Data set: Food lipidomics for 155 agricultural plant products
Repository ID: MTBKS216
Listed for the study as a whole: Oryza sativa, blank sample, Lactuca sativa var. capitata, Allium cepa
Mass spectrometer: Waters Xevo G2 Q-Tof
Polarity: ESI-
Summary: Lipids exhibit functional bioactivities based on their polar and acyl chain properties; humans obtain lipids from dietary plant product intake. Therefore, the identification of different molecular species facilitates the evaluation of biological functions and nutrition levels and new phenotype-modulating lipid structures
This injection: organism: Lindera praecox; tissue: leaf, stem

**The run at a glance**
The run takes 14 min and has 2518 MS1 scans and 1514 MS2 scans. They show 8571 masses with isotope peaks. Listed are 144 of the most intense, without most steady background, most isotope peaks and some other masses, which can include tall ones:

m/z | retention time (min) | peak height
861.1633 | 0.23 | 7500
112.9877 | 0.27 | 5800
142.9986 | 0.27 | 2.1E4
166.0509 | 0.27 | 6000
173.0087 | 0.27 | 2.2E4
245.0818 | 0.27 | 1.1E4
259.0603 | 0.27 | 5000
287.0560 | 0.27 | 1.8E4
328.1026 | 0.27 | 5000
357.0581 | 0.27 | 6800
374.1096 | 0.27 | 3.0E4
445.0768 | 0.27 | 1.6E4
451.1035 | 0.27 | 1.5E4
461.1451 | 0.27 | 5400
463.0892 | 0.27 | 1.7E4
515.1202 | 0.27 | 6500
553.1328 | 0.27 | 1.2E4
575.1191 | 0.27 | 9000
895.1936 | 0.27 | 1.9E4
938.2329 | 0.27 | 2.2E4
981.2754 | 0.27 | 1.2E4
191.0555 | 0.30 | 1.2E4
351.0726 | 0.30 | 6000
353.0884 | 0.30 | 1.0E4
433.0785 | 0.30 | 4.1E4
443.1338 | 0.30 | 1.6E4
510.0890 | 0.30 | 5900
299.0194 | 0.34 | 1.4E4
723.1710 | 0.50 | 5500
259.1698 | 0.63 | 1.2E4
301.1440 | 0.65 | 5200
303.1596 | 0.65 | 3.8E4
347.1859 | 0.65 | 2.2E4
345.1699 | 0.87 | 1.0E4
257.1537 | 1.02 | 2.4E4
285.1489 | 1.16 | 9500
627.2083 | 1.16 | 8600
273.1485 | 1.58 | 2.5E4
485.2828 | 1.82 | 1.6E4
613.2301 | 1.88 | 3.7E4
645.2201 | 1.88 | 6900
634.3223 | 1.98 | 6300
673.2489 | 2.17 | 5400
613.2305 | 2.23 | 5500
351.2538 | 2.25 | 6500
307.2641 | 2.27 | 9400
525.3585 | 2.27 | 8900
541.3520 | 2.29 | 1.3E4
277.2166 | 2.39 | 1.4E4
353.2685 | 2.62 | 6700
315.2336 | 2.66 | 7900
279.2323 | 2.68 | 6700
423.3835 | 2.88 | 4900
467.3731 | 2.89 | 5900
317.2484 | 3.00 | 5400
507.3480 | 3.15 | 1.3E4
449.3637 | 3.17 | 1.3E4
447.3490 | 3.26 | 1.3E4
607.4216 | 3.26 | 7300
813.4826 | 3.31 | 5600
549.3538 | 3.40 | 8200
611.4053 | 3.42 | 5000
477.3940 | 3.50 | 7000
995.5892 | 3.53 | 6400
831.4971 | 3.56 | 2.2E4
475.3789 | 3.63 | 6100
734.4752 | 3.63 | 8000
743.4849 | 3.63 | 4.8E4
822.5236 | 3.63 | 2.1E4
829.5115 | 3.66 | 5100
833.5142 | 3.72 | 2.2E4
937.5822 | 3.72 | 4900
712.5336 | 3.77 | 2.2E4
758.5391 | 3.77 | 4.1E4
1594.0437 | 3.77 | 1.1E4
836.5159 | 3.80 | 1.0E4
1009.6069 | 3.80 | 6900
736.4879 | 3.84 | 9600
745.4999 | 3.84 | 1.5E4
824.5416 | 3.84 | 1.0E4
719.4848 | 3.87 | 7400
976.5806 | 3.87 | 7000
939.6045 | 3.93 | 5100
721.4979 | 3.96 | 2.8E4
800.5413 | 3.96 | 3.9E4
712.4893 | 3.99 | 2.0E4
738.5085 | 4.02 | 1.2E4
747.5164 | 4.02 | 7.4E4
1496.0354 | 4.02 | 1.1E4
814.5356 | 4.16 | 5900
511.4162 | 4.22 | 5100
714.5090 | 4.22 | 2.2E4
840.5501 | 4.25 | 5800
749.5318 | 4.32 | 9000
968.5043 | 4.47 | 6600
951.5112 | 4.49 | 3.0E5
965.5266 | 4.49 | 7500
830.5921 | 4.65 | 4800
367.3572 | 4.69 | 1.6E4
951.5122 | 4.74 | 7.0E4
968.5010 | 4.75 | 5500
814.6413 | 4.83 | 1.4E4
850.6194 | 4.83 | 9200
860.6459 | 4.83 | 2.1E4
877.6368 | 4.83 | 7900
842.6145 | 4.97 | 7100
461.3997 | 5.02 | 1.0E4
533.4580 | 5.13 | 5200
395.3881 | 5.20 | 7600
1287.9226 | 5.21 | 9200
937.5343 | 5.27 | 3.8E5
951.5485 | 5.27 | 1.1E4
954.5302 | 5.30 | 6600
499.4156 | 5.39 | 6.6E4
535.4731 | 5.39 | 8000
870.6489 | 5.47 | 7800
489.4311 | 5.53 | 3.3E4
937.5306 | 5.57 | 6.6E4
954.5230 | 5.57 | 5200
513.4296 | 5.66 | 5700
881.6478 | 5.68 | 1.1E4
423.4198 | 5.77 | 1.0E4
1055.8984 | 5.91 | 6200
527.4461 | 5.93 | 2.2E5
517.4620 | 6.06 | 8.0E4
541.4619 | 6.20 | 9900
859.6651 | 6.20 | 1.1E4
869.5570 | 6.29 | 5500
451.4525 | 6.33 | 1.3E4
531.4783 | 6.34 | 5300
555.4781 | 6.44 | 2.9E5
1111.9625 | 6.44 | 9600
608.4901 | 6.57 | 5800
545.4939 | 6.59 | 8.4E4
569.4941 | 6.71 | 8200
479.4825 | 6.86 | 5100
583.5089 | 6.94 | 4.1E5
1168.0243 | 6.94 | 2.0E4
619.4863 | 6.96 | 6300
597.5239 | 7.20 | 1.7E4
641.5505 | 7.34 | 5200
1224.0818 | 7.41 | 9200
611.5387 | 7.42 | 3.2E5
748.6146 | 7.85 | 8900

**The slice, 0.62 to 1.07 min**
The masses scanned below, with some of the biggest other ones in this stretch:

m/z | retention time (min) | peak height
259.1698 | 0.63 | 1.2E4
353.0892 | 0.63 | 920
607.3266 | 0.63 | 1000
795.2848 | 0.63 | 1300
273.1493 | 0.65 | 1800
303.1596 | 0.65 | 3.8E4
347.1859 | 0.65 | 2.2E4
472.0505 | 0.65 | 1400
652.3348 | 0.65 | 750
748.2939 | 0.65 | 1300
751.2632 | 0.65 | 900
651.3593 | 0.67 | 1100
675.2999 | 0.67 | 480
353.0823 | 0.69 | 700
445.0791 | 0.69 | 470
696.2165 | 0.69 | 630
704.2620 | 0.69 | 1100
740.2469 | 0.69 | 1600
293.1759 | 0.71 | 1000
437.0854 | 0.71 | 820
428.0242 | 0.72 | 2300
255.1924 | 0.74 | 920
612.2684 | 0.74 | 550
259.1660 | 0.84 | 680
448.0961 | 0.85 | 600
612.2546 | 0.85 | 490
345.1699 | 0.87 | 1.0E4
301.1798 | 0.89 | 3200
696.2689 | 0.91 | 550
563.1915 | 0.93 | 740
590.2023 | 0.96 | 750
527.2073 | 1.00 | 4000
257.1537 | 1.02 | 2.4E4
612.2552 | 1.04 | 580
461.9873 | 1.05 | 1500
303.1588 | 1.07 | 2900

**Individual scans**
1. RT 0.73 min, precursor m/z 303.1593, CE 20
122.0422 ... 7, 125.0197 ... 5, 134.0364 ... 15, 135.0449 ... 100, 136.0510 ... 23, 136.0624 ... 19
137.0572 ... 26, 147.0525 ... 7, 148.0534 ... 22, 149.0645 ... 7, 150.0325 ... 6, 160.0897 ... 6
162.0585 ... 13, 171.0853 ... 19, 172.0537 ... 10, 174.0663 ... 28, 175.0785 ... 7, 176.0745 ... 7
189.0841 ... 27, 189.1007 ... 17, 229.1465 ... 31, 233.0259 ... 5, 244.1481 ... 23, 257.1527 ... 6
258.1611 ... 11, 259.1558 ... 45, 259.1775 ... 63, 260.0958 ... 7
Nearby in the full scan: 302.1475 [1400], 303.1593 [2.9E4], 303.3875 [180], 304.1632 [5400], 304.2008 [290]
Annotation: Tentative composition C18H23O4-. Some main peaks are unassigned, so the spectrum may be mixed.

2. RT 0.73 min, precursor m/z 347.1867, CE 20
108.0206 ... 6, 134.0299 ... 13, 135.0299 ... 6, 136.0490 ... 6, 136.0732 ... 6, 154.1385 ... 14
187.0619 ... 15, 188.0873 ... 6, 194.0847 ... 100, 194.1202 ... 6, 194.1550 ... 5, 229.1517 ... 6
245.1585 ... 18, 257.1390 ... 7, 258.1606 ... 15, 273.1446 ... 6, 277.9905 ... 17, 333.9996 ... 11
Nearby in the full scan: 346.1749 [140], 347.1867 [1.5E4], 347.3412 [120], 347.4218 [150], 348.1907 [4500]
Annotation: Tentative composition C20H27O5-. A better scan would help confirm this. Some main peaks are unassigned, so the spectrum may be mixed.

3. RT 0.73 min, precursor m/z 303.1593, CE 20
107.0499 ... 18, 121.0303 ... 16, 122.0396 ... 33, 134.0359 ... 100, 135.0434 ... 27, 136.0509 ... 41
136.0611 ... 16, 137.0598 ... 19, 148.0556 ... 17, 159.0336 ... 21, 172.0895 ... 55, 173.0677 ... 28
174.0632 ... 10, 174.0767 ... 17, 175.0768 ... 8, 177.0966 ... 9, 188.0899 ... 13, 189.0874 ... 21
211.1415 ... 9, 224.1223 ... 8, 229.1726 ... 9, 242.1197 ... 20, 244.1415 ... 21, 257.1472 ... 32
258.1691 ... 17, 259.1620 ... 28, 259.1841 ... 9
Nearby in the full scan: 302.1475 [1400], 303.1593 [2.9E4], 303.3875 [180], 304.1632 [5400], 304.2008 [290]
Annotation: Tentative composition C18H23O4-. Some main peaks are unassigned, so the spectrum may be mixed.

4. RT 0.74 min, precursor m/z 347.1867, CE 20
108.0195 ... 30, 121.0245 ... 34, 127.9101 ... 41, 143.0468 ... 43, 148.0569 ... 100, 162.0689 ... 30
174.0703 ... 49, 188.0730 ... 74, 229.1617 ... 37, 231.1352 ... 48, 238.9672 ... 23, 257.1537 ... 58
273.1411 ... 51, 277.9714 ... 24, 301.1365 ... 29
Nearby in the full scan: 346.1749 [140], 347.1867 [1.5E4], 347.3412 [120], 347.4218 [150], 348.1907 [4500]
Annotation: Tentative composition C20H27O5-. A better scan would help confirm this. Some main peaks are unassigned, so the spectrum may be mixed.

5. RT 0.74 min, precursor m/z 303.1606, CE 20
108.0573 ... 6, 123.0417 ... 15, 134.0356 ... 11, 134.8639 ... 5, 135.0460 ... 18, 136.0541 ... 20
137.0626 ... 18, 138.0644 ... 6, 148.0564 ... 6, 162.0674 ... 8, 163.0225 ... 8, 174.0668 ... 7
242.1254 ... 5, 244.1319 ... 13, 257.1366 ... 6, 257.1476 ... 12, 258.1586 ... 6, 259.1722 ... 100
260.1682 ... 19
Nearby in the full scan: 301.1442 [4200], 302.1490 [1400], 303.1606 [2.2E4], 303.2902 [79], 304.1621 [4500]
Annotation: Tentative composition C18H23O4-.
Annotated peaks: 259.1722: C17H23O2-; 135.0460: C8H7O2-

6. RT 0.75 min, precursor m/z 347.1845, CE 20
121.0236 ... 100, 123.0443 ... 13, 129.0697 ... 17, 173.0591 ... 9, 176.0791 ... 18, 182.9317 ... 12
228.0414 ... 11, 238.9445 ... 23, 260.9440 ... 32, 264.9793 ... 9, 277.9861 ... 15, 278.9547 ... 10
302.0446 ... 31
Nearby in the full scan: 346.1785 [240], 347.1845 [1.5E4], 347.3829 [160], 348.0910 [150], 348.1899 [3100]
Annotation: Tentative composition C20H27O5-. A better scan would help confirm this. Some main peaks are unassigned, so the spectrum may be mixed.

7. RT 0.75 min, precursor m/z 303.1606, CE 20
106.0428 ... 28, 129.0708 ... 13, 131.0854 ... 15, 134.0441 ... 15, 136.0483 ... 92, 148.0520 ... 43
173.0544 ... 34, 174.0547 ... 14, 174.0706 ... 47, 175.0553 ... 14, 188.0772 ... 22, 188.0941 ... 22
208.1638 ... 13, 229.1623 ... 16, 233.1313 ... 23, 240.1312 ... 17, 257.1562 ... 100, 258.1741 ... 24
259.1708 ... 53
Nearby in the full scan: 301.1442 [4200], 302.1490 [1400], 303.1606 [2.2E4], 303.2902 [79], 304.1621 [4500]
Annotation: Tentative composition C18H23O4-. A better scan would help confirm this. Some main peaks are unassigned, so the spectrum may be mixed.

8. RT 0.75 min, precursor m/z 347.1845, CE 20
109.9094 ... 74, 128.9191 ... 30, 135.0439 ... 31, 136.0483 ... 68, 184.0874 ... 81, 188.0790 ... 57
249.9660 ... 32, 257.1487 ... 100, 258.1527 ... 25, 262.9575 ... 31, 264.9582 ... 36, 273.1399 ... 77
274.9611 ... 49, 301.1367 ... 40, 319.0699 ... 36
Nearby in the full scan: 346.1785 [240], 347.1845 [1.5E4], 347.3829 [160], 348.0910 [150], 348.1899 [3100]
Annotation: Tentative composition C20H27O5-. A better scan would help confirm this. Some main peaks are unassigned, so the spectrum may be mixed.

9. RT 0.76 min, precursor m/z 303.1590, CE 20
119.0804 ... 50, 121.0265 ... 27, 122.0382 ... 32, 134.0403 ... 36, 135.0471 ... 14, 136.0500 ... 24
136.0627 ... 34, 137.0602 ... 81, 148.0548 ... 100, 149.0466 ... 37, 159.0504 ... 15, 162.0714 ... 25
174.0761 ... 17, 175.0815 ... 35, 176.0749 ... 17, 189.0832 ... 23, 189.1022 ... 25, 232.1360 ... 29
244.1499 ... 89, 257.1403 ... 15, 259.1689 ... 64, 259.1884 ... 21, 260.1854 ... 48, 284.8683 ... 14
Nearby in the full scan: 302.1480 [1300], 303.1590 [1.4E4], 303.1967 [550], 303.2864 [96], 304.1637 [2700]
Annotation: Tentative composition C18H23O4-. Some main peaks are unassigned, so the spectrum may be mixed.

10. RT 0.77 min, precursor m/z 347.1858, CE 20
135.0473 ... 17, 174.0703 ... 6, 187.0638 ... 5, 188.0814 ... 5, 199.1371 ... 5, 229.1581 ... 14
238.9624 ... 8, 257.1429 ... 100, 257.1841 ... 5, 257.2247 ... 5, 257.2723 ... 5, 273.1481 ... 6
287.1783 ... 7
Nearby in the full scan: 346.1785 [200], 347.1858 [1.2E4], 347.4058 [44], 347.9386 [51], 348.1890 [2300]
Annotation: Tentative composition C20H27O5-. A better scan would help confirm this. Some main peaks are unassigned, so the spectrum may be mixed.

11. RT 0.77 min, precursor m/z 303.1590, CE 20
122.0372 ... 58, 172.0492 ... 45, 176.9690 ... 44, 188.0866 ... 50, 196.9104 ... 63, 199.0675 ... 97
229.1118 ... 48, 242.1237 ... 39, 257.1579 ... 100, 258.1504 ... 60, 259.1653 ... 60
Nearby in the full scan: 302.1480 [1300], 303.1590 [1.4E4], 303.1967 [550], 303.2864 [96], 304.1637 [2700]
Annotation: Tentative composition C18H23O4-. A better scan would help confirm this. Some main peaks are unassigned, so the spectrum may be mixed.

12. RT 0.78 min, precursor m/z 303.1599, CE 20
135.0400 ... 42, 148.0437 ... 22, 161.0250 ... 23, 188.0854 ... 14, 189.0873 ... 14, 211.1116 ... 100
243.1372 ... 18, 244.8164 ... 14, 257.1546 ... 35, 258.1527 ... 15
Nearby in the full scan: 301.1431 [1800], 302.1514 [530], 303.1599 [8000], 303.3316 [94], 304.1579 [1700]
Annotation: The ion is C18H23O4-.
Annotated peaks: 257.1546: C17H21O2-; 243.1372: C16H19O2-; 211.1116: C15H15O-; 161.0250: C9H5O3-

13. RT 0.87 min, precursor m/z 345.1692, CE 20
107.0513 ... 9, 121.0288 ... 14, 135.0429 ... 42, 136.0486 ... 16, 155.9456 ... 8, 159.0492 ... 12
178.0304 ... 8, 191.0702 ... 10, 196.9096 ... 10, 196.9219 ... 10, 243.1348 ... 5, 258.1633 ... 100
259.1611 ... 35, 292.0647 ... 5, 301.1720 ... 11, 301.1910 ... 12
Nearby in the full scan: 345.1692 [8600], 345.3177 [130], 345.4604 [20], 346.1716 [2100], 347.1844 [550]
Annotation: Tentative composition C20H25O5-. Some main peaks are unassigned, so the spectrum may be mixed.

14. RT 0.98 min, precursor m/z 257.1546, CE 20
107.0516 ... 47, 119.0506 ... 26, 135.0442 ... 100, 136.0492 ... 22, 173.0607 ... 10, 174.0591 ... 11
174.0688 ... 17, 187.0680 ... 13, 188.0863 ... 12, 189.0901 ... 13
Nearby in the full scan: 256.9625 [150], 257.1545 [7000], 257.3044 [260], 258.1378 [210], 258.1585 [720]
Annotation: C17H21O2-; most likely C17H22O2 as [M-H]-. No structure assigned.
Chance of each structure for C17H22O2 [M-H]-: 2,8-dimethyl-2-(4-methylpent-3-enyl)chromen-6-ol, CC(C)=CCCC1(C)C=Cc2cc(O)cc(C)c2O1, p=0.22; Cannabichromeorcin, CC(C)=CCCC1(C)C=Cc2c(O)cc(C)cc2O1, p=0.15; 2,7-dimethyl-2-(4-methylpent-3-enyl)chromen-6-ol, CC(C)=CCCC1(C)C=Cc2cc(O)c(C)cc2O1, p=0.12; 2,5-dimethyl-2-(4-methylpent-3-enyl)chromen-7-ol, CC(C)=CCCC1(C)C=Cc2c(C)cc(O)cc2O1 (in silico), p=0.03; none of these, p=0.48
Annotated peaks: 189.0901: C12H13O2-; 173.0607: C11H9O2-; 135.0442: C8H7O2-; 119.0506: C8H7O-; 107.0516: C7H7O-

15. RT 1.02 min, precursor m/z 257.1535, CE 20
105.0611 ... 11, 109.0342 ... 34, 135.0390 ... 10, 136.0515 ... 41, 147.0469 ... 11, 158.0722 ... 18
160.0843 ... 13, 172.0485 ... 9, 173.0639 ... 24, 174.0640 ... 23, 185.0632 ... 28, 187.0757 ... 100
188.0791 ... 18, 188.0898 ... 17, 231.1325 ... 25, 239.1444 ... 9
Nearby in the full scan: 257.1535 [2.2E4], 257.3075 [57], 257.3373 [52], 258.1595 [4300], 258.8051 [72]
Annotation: Tentative composition C17H21O2-. Some main peaks are unassigned, so the spectrum may be mixed.

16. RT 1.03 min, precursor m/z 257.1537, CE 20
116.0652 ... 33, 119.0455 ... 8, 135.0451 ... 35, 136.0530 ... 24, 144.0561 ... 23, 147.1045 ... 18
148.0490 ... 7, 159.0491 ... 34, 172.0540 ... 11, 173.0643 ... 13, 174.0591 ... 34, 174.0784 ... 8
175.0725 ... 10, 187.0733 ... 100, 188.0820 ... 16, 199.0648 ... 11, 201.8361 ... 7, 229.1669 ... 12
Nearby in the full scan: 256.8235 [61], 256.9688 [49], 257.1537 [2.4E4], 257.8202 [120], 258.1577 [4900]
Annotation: C17H21O2-; most likely C17H22O2 as [M-H]-. No structure assigned. Some main peaks are unassigned, so the spectrum may be mixed.

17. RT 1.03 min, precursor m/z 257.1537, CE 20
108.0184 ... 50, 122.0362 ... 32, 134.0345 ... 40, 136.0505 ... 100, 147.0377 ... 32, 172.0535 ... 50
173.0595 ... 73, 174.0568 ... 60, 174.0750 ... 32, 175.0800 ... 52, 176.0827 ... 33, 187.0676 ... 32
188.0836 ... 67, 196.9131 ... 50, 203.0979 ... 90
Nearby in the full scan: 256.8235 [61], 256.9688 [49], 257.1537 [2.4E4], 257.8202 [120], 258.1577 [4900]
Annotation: Tentative composition C17H21O2-. A better scan would help confirm this. Some main peaks are unassigned, so the spectrum may be mixed.

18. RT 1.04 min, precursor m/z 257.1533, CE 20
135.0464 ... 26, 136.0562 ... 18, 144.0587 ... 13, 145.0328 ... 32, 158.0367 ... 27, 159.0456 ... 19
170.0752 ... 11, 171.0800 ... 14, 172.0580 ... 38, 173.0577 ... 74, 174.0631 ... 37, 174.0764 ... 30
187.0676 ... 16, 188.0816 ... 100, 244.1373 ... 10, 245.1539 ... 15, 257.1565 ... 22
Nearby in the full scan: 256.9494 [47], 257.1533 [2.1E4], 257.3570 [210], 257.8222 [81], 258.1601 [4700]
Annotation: Tentative composition C17H21O2-. Some main peaks are unassigned, so the spectrum may be mixed.

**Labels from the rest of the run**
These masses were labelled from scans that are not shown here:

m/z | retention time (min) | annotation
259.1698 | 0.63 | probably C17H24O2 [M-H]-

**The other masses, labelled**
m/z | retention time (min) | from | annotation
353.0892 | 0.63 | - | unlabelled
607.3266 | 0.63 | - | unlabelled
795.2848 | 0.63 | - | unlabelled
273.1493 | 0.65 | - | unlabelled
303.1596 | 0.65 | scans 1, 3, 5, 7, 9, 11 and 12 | tentatively C18H23O4- (the spectrum may be mixed)
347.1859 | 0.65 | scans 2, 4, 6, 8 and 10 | tentatively C20H27O5- (the spectrum may be mixed)
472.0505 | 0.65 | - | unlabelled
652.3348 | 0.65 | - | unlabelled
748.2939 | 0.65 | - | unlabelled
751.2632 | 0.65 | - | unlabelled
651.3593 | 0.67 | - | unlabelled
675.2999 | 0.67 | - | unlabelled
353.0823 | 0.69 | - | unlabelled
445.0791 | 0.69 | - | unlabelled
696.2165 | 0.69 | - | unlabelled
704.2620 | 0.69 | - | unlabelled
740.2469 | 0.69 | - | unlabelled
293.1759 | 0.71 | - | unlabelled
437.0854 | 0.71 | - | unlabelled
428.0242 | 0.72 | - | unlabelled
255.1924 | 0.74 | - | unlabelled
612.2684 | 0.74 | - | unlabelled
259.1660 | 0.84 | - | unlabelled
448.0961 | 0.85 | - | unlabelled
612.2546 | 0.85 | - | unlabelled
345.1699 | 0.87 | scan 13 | tentatively C20H25O5- (the spectrum may be mixed)
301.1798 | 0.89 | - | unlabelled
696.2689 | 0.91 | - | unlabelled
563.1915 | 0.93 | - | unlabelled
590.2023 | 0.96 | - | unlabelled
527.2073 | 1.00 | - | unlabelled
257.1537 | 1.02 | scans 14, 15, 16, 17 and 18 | probably C17H22O2 [M-H]-
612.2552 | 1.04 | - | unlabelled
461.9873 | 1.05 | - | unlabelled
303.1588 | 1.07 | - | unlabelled